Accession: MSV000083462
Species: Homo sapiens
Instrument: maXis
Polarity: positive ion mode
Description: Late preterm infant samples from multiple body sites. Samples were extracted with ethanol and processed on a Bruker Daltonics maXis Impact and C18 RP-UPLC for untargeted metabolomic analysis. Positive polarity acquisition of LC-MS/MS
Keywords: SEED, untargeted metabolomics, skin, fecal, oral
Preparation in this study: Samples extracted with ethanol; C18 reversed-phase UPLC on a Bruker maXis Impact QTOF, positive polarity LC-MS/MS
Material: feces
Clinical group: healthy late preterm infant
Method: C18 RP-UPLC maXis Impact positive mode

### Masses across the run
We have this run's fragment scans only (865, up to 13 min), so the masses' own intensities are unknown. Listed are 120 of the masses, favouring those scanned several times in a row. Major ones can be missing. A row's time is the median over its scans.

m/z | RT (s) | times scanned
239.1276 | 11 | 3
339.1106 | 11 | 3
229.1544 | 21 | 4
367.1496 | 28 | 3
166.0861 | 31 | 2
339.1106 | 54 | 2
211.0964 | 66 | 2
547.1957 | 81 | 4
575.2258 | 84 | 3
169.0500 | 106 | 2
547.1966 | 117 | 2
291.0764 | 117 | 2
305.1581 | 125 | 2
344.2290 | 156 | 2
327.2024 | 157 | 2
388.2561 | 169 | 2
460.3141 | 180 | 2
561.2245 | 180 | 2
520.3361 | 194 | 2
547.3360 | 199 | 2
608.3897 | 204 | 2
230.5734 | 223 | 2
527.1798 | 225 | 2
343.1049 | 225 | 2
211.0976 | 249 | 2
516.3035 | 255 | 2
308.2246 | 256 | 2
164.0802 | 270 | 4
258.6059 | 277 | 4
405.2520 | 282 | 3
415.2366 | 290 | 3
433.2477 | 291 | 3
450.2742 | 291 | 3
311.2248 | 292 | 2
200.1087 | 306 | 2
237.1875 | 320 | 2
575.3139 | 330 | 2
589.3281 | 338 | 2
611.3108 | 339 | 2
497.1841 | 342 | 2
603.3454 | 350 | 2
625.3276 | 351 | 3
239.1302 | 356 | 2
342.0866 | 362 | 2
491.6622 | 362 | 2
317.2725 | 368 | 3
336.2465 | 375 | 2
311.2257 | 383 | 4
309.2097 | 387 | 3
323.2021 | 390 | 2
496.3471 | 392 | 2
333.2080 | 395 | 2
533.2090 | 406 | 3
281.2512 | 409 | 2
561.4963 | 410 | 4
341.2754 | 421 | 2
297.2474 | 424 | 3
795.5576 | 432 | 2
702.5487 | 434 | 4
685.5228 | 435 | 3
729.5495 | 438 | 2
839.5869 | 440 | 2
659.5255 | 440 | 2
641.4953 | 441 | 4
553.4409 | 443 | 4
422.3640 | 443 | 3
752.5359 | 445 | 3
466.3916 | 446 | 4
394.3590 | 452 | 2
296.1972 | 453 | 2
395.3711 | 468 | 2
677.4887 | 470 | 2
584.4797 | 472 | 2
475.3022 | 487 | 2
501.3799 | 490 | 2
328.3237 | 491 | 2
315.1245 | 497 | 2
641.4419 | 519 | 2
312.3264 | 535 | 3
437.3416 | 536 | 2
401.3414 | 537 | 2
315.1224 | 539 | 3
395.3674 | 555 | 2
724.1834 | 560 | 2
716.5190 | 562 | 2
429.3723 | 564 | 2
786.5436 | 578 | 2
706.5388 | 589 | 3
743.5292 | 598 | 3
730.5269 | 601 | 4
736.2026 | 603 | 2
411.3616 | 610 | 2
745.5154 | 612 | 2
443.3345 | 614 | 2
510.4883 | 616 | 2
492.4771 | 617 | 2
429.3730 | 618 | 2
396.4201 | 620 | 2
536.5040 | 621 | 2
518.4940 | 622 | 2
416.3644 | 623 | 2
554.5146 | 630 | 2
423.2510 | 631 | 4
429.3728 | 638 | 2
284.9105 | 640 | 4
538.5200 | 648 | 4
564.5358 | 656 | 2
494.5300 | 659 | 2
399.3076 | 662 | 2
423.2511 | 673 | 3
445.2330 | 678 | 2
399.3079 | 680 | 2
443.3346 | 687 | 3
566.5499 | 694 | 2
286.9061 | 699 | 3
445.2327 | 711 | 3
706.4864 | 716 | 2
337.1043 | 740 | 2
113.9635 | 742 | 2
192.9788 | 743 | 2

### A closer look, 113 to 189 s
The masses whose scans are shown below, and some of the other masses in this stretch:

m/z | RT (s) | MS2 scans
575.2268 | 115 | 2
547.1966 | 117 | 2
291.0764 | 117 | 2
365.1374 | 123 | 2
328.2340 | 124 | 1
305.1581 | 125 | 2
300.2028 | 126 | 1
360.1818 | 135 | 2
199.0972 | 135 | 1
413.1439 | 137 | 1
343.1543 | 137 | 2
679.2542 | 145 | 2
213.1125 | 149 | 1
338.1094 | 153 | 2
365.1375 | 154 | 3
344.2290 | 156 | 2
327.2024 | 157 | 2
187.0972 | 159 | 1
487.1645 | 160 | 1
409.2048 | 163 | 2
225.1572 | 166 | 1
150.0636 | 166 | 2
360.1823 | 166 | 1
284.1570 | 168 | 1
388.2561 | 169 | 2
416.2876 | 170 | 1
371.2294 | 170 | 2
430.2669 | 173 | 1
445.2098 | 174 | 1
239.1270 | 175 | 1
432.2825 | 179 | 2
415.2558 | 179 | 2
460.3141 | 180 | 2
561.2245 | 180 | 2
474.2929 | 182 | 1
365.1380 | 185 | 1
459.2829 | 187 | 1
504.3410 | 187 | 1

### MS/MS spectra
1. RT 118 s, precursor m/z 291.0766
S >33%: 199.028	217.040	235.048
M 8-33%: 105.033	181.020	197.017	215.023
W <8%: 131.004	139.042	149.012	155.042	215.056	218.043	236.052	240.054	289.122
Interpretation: Likely metal adduct ion. Estimated probability 0.58.

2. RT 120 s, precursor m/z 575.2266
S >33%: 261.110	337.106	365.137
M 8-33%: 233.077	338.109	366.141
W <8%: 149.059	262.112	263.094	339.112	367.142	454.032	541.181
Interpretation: Ion C31H36NaO9+, likely [M+Na]+ of C31H36O9; structure open. Estimated probability 0.80.

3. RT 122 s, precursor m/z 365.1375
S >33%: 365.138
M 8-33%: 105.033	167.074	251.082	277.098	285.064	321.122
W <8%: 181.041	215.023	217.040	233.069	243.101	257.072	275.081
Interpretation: Ion formula probably C20H22NaO5+. A better scan would help confirm this.

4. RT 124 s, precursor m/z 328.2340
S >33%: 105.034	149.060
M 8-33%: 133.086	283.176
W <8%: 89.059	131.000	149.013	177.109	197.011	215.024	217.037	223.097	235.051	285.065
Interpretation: No confident match or formula.

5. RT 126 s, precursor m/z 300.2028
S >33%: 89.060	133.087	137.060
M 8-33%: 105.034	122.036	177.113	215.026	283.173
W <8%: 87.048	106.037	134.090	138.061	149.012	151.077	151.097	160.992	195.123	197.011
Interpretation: Likely Hexaethylene glycol, OCCOCCOCCOCCOCCOCCO (C12H26O7, [M+NH4]+). Estimated probability 0.82. Class: Organooxygen compounds.
Candidates for C12H26O7 [M+NH4]+, with the chance of each:
  Hexaethylene glycol, OCCOCCOCCOCCOCCOCCO: 0.82
  other: 0.18

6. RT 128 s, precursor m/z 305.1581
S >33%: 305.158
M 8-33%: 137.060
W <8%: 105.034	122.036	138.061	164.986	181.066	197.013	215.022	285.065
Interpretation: Comes out with scan 5, and the two masses fit one molecule, C12H26O7, as [M+NH4]+ there and [M+Na]+ here. Likely Hexaethylene glycol, OCCOCCOCCOCCOCCOCCO (C12H26O7, [M+Na]+). Another ion of the same compound would help confirm this. Estimated probability 0.80.

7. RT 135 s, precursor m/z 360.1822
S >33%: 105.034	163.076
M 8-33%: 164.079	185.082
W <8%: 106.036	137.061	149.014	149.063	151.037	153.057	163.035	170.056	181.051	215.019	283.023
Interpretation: Tentatively Di(propylene glycol) dibenzoate, CC(COCC(C)OC(=O)c1ccccc1)OC(=O)c1ccccc1 (C20H22O5, [M+NH4]+). Estimated probability 0.61. Class: Benzene and substituted derivatives.
Candidates for C20H22O5 [M+NH4]+, with the chance of each:
  Di(propylene glycol) dibenzoate, CC(COCC(C)OC(=O)c1ccccc1)OC(=O)c1ccccc1: 0.61
  2-(2-benzoyloxypropoxy)propyl benzoate, CC(COC(=O)c1ccccc1)OCC(C)OC(=O)c1ccccc1: 0.14
  2-(1-benzoyloxypropan-2-yloxy)propyl benzoate, CC(COC(=O)c1ccccc1)OC(C)COC(=O)c1ccccc1: 0.06
  3-(3-benzoyloxypropoxy)propyl benzoate, O=C(OCCCOCCCOC(=O)c1ccccc1)c1ccccc1: 0.04
  other: 0.15

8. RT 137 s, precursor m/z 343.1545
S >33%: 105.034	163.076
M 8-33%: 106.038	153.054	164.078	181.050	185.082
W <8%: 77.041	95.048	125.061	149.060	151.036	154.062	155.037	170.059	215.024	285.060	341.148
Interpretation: Tentatively Di(propylene glycol) dibenzoate, CC(COCC(C)OC(=O)c1ccccc1)OC(=O)c1ccccc1 (C20H22O5, [M+H]+). Estimated probability 0.58.
Candidates for C20H22O5 [M+H]+, with the chance of each:
  Di(propylene glycol) dibenzoate, CC(COCC(C)OC(=O)c1ccccc1)OC(=O)c1ccccc1: 0.58
  2-(2-benzoyloxypropoxy)propyl benzoate, CC(COC(=O)c1ccccc1)OCC(C)OC(=O)c1ccccc1: 0.11
  3-(3-benzoyloxypropoxy)propyl benzoate, O=C(OCCCOCCCOC(=O)c1ccccc1)c1ccccc1: 0.10
  2-(1-benzoyloxypropan-2-yloxy)propyl benzoate, CC(COC(=O)c1ccccc1)OC(C)COC(=O)c1ccccc1: 0.09
  other: 0.12

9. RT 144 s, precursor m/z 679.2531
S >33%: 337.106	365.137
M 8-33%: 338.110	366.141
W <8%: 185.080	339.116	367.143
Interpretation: Ranked ion formulas (unconfirmed): C40H39O10+, score 0.12.

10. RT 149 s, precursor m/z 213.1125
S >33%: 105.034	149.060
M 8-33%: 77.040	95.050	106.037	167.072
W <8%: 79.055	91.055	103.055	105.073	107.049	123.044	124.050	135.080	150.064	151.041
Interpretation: Precursor loses C2H6O to 167.072. Ion C11H17O4+, likely [M+H]+ of C11H16O4; structure open. A better scan would help confirm this. Estimated probability 0.80.
Candidates for C11H16O4 [M+H]+, with the chance of each:
  4-(3-hydroxypropyl)-2,6-dimethoxyphenol, COc1cc(CCCO)cc(OC)c1O: 0.10
  2-[2-hydroxyethoxy(phenyl)methoxy]ethanol, OCCOC(OCCO)c1ccccc1: 0.03
  other: 0.87

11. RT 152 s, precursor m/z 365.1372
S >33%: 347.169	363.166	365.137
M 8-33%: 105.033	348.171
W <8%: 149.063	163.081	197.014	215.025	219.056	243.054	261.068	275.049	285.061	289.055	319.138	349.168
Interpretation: Ion formula probably C20H22NaO5+. Another ion of the same compound would help confirm this. Much of the strong signal is not assigned to this ion.

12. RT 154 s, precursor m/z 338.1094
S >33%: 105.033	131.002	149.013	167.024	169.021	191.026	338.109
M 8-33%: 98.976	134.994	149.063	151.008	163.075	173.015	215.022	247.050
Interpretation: Ion formula probably C18H18NaO5+. The selected precursor is its M+1 isotope peak.

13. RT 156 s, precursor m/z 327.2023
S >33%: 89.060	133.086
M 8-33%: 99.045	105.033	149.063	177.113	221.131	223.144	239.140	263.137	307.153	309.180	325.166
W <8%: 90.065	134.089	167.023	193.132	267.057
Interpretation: Ion C15H27N4O4+, likely [M+H]+ of C15H26N4O4; structure open. A better scan would help confirm this. Estimated probability 0.85.
Candidates for C15H26N4O4 [M+H]+, with the chance of each:
  CC=C(N)C(=O)N1CCCC1C(=O)NC(CCCCN)C(=O)O (in silico): 0.11
  other: 0.89

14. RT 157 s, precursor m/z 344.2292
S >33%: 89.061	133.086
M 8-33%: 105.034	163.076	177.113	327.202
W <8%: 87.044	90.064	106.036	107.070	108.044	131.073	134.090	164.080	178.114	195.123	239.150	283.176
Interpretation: Elutes with scan 13, and the two masses fit one molecule, C15H26N4O4, as [M+H]+ there and [M+NH4]+ here. From this scan alone: Likely heptaethylene glycol, OCCOCCOCCOCCOCCOCCOCCO (C14H30O8, [M+NH4]+). Estimated probability 0.87.
Candidates for C14H30O8 [M+NH4]+, with the chance of each:
  heptaethylene glycol, OCCOCCOCCOCCOCCOCCOCCO: 0.87
  other: 0.13

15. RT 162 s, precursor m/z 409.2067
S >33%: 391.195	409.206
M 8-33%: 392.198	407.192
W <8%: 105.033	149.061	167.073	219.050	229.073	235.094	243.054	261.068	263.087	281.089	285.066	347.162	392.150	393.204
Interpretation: Precursor loses H2O to 391.195. Ion formula probably C22H30N2NaO4+. Another ion of the same compound would help confirm this.

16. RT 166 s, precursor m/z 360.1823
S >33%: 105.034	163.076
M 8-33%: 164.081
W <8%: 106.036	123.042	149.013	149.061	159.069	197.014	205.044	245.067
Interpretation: Tentatively Di(propylene glycol) dibenzoate, CC(COCC(C)OC(=O)c1ccccc1)OC(=O)c1ccccc1 (C20H22O5, [M+NH4]+). Estimated probability 0.62.
Candidates for C20H22O5 [M+NH4]+, with the chance of each:
  Di(propylene glycol) dibenzoate, CC(COCC(C)OC(=O)c1ccccc1)OC(=O)c1ccccc1: 0.62
  2-(2-benzoyloxypropoxy)propyl benzoate, CC(COC(=O)c1ccccc1)OCC(C)OC(=O)c1ccccc1: 0.14
  2-(1-benzoyloxypropan-2-yloxy)propyl benzoate, CC(COC(=O)c1ccccc1)OC(C)COC(=O)c1ccccc1: 0.06
  3-(3-benzoyloxypropoxy)propyl benzoate, O=C(OCCCOCCCOC(=O)c1ccccc1)c1ccccc1: 0.04
  other: 0.14

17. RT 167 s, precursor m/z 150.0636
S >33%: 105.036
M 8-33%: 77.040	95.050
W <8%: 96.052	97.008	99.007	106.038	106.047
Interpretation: Composition C9H9O2+; not identified further. The selected precursor is its M+1 isotope peak. Estimated probability 0.97.

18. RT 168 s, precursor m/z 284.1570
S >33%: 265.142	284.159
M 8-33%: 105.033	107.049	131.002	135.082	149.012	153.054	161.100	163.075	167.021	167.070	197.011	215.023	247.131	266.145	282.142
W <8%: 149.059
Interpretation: Ion formula probably C15H23O5+. The selected precursor is its M+1 isotope peak. Estimated probability 0.55.

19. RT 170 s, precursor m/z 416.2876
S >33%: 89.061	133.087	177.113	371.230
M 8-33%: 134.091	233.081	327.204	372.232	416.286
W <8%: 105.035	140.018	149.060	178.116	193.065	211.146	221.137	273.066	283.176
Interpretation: Precursor loses C2H7N to 371.230. Ion C18H42NO9+, likely [M+NH4]+ of C18H38O9; structure open. Estimated probability 0.82.
Candidates for C18H38O9 [M+NH4]+, with the chance of each:
  3,6,9,12,15,18,21,24-octaoxahexacosan-1-ol, CCOCCOCCOCCOCCOCCOCCOCCOCCO: 0.41
  other: 0.59

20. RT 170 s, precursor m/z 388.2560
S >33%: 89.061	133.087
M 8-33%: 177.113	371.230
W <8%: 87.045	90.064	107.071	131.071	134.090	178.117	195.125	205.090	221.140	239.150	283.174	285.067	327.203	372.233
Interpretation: Precursor loses NH3 to 371.230. Likely Octaethylene glycol, OCCOCCOCCOCCOCCOCCOCCOCCO (C16H34O9, [M+NH4]+). Estimated probability 0.89. Class: Organooxygen compounds.
Candidates for C16H34O9 [M+NH4]+, with the chance of each:
  Octaethylene glycol, OCCOCCOCCOCCOCCOCCOCCOCCO: 0.89
  other: 0.11

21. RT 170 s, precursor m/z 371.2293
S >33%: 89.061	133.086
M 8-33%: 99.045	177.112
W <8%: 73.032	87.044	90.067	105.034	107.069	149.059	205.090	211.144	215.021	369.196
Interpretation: Elutes with scan 20, and together they fit one molecule, C16H34O9, as [M+NH4]+ there and [M+H]+ here. C16H34O9, seen as [M+H]+; assigned to Octaethylene glycol, OCCOCCOCCOCCOCCOCCOCCOCCO. Estimated probability 0.91.
Candidates for C16H34O9 [M+H]+, with the chance of each:
  Octaethylene glycol, OCCOCCOCCOCCOCCOCCOCCOCCO: 0.91
  other: 0.09

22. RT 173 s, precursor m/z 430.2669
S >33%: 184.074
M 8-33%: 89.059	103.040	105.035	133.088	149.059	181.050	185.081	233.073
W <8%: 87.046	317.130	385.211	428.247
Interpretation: Fragments with one fitting formula: 89.059 C4H9O2+, 87.046 C4H7O2+.

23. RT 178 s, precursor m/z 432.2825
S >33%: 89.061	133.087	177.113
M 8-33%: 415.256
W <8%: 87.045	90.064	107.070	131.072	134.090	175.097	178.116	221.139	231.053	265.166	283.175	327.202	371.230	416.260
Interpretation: Precursor loses NH3 to 415.256. Likely Nonaethylene glycol, OCCOCCOCCOCCOCCOCCOCCOCCOCCO (C18H38O10, [M+NH4]+). Estimated probability 0.88.
Candidates for C18H38O10 [M+NH4]+, with the chance of each:
  Nonaethylene glycol, OCCOCCOCCOCCOCCOCCOCCOCCOCCO: 0.88
  other: 0.12

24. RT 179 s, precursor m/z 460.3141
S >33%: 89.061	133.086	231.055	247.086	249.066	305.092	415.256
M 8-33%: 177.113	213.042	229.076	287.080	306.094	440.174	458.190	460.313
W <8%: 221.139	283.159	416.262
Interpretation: Precursor loses C2H7N to 415.256. Ion formula probably C20H46NO10+. A better scan would help confirm this. Much of the strong signal is not assigned to this ion.

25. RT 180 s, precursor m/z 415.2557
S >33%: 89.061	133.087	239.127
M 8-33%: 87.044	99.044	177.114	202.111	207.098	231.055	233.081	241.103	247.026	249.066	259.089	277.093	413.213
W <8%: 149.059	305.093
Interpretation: Elutes with scan 23, and together they fit one molecule, C18H38O10, as [M+NH4]+ there and [M+H]+ here. Likely Nonaethylene glycol, OCCOCCOCCOCCOCCOCCOCCOCCOCCO (C18H38O10, [M+H]+). Estimated probability 0.74.
Candidates for C18H38O10 [M+H]+, with the chance of each:
  Nonaethylene glycol, OCCOCCOCCOCCOCCOCCOCCOCCOCCO: 0.74
  other: 0.26

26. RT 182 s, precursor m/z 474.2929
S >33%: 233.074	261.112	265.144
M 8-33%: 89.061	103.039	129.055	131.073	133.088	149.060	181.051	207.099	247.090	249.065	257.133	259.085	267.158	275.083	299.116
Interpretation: Composition C20H44NO11+; not identified further. A better scan would help confirm this.

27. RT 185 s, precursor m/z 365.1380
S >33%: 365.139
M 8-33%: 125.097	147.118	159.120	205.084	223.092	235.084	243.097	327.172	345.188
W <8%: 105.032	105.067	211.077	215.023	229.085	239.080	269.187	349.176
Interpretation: Ion formula probably C20H22NaO5+. A better scan would help confirm this. Estimated probability 0.73.

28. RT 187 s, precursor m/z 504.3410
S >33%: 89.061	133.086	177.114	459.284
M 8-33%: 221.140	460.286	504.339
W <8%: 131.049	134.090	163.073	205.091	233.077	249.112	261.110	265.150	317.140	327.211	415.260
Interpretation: Precursor loses C2H7N to 459.284. Ion formula probably C22H50NO11+. Estimated probability 0.65.

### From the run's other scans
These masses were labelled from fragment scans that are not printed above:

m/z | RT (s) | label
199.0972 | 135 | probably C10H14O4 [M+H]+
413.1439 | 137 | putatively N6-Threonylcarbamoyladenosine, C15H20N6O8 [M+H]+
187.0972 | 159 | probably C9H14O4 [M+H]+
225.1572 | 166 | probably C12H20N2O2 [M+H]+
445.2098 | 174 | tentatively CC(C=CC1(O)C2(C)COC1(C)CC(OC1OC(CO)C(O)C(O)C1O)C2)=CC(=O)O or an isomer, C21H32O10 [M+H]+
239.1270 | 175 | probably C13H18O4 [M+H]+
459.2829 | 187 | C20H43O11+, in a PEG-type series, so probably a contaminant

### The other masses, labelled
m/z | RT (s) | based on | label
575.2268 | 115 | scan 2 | probably C31H36O9 [M+Na]+
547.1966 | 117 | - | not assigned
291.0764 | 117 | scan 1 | probably a metal adduct ion
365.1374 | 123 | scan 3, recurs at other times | tentatively C20H22NaO5+ (perhaps background, or a peak's tail)
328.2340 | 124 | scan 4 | not assigned
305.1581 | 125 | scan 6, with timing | probably [M+Na]+ of the molecule that gives 300.2028 (likely Hexaethylene glycol), usually a lab contaminant
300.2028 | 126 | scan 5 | likely Hexaethylene glycol, C12H26O7 [M+NH4]+, usually a lab contaminant
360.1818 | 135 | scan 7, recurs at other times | tentatively Di(propylene glycol) dibenzoate, C20H22O5 [M+NH4]+, usually a lab contaminant (perhaps background, or a peak's tail)
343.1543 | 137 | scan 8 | tentatively Di(propylene glycol) dibenzoate, C20H22O5 [M+H]+, usually a lab contaminant
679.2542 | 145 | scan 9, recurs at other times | not assigned (perhaps background, or a peak's tail)
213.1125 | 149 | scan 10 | probably C11H16O4 [M+H]+
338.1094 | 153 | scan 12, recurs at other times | perhaps an isotope peak of C18H18NaO5+ (perhaps background, or a peak's tail)
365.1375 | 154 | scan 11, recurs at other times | tentatively C20H22NaO5+ (the spectrum may be mixed) (perhaps background, or a peak's tail)
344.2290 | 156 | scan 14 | likely heptaethylene glycol, C14H30O8 [M+NH4]+, usually a lab contaminant
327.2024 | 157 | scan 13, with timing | probably C15H26N4O4 [M+H]+, though it may just be [M+H]+ of the molecule that gives 344.2290 (likely heptaethylene glycol), usually a lab contaminant
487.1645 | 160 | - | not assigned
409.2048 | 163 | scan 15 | tentatively C22H30N2NaO4+
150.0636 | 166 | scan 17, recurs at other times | perhaps an isotope peak of C9H9O2+ (perhaps background, or a peak's tail)
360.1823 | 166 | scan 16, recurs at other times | tentatively Di(propylene glycol) dibenzoate, C20H22O5 [M+NH4]+, usually a lab contaminant (perhaps background, or a peak's tail)
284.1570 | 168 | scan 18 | perhaps an isotope peak of C15H23O5+
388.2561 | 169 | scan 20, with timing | probably [M+NH4]+ of the molecule that gives 371.2294 (Octaethylene glycol), usually a lab contaminant
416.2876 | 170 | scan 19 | probably C18H38O9 [M+NH4]+
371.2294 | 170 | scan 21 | Octaethylene glycol, C16H34O9 [M+H]+, usually a lab contaminant
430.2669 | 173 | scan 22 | not assigned
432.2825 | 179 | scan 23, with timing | probably [M+NH4]+ of the molecule that gives 415.2558 (likely Nonaethylene glycol), usually a lab contaminant
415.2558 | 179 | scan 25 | likely Nonaethylene glycol, C18H38O10 [M+H]+, usually a lab contaminant
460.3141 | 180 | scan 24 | tentatively C20H46NO10+ (the spectrum may be mixed)
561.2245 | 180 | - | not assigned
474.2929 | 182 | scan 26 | probably C20H44NO11+
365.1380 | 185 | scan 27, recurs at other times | tentatively C20H22NaO5+ (perhaps background, or a peak's tail)
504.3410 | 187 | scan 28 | tentatively C22H50NO11+

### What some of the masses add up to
- At 126 s, 2 masses probably come from one molecule, likely Hexaethylene glycol (C12H26O7), usually a lab contaminant: 300.2028 [M+NH4]+ and 305.1581 [M+Na]+.
- At 170 s, 2 masses probably come from one molecule, Octaethylene glycol (C16H34O9), usually a lab contaminant: 371.2294 [M+H]+ and 388.2561 [M+NH4]+.
- At 179 s, 2 masses probably come from one molecule, likely Nonaethylene glycol (C18H38O10), usually a lab contaminant: 415.2558 [M+H]+ and 432.2825 [M+NH4]+.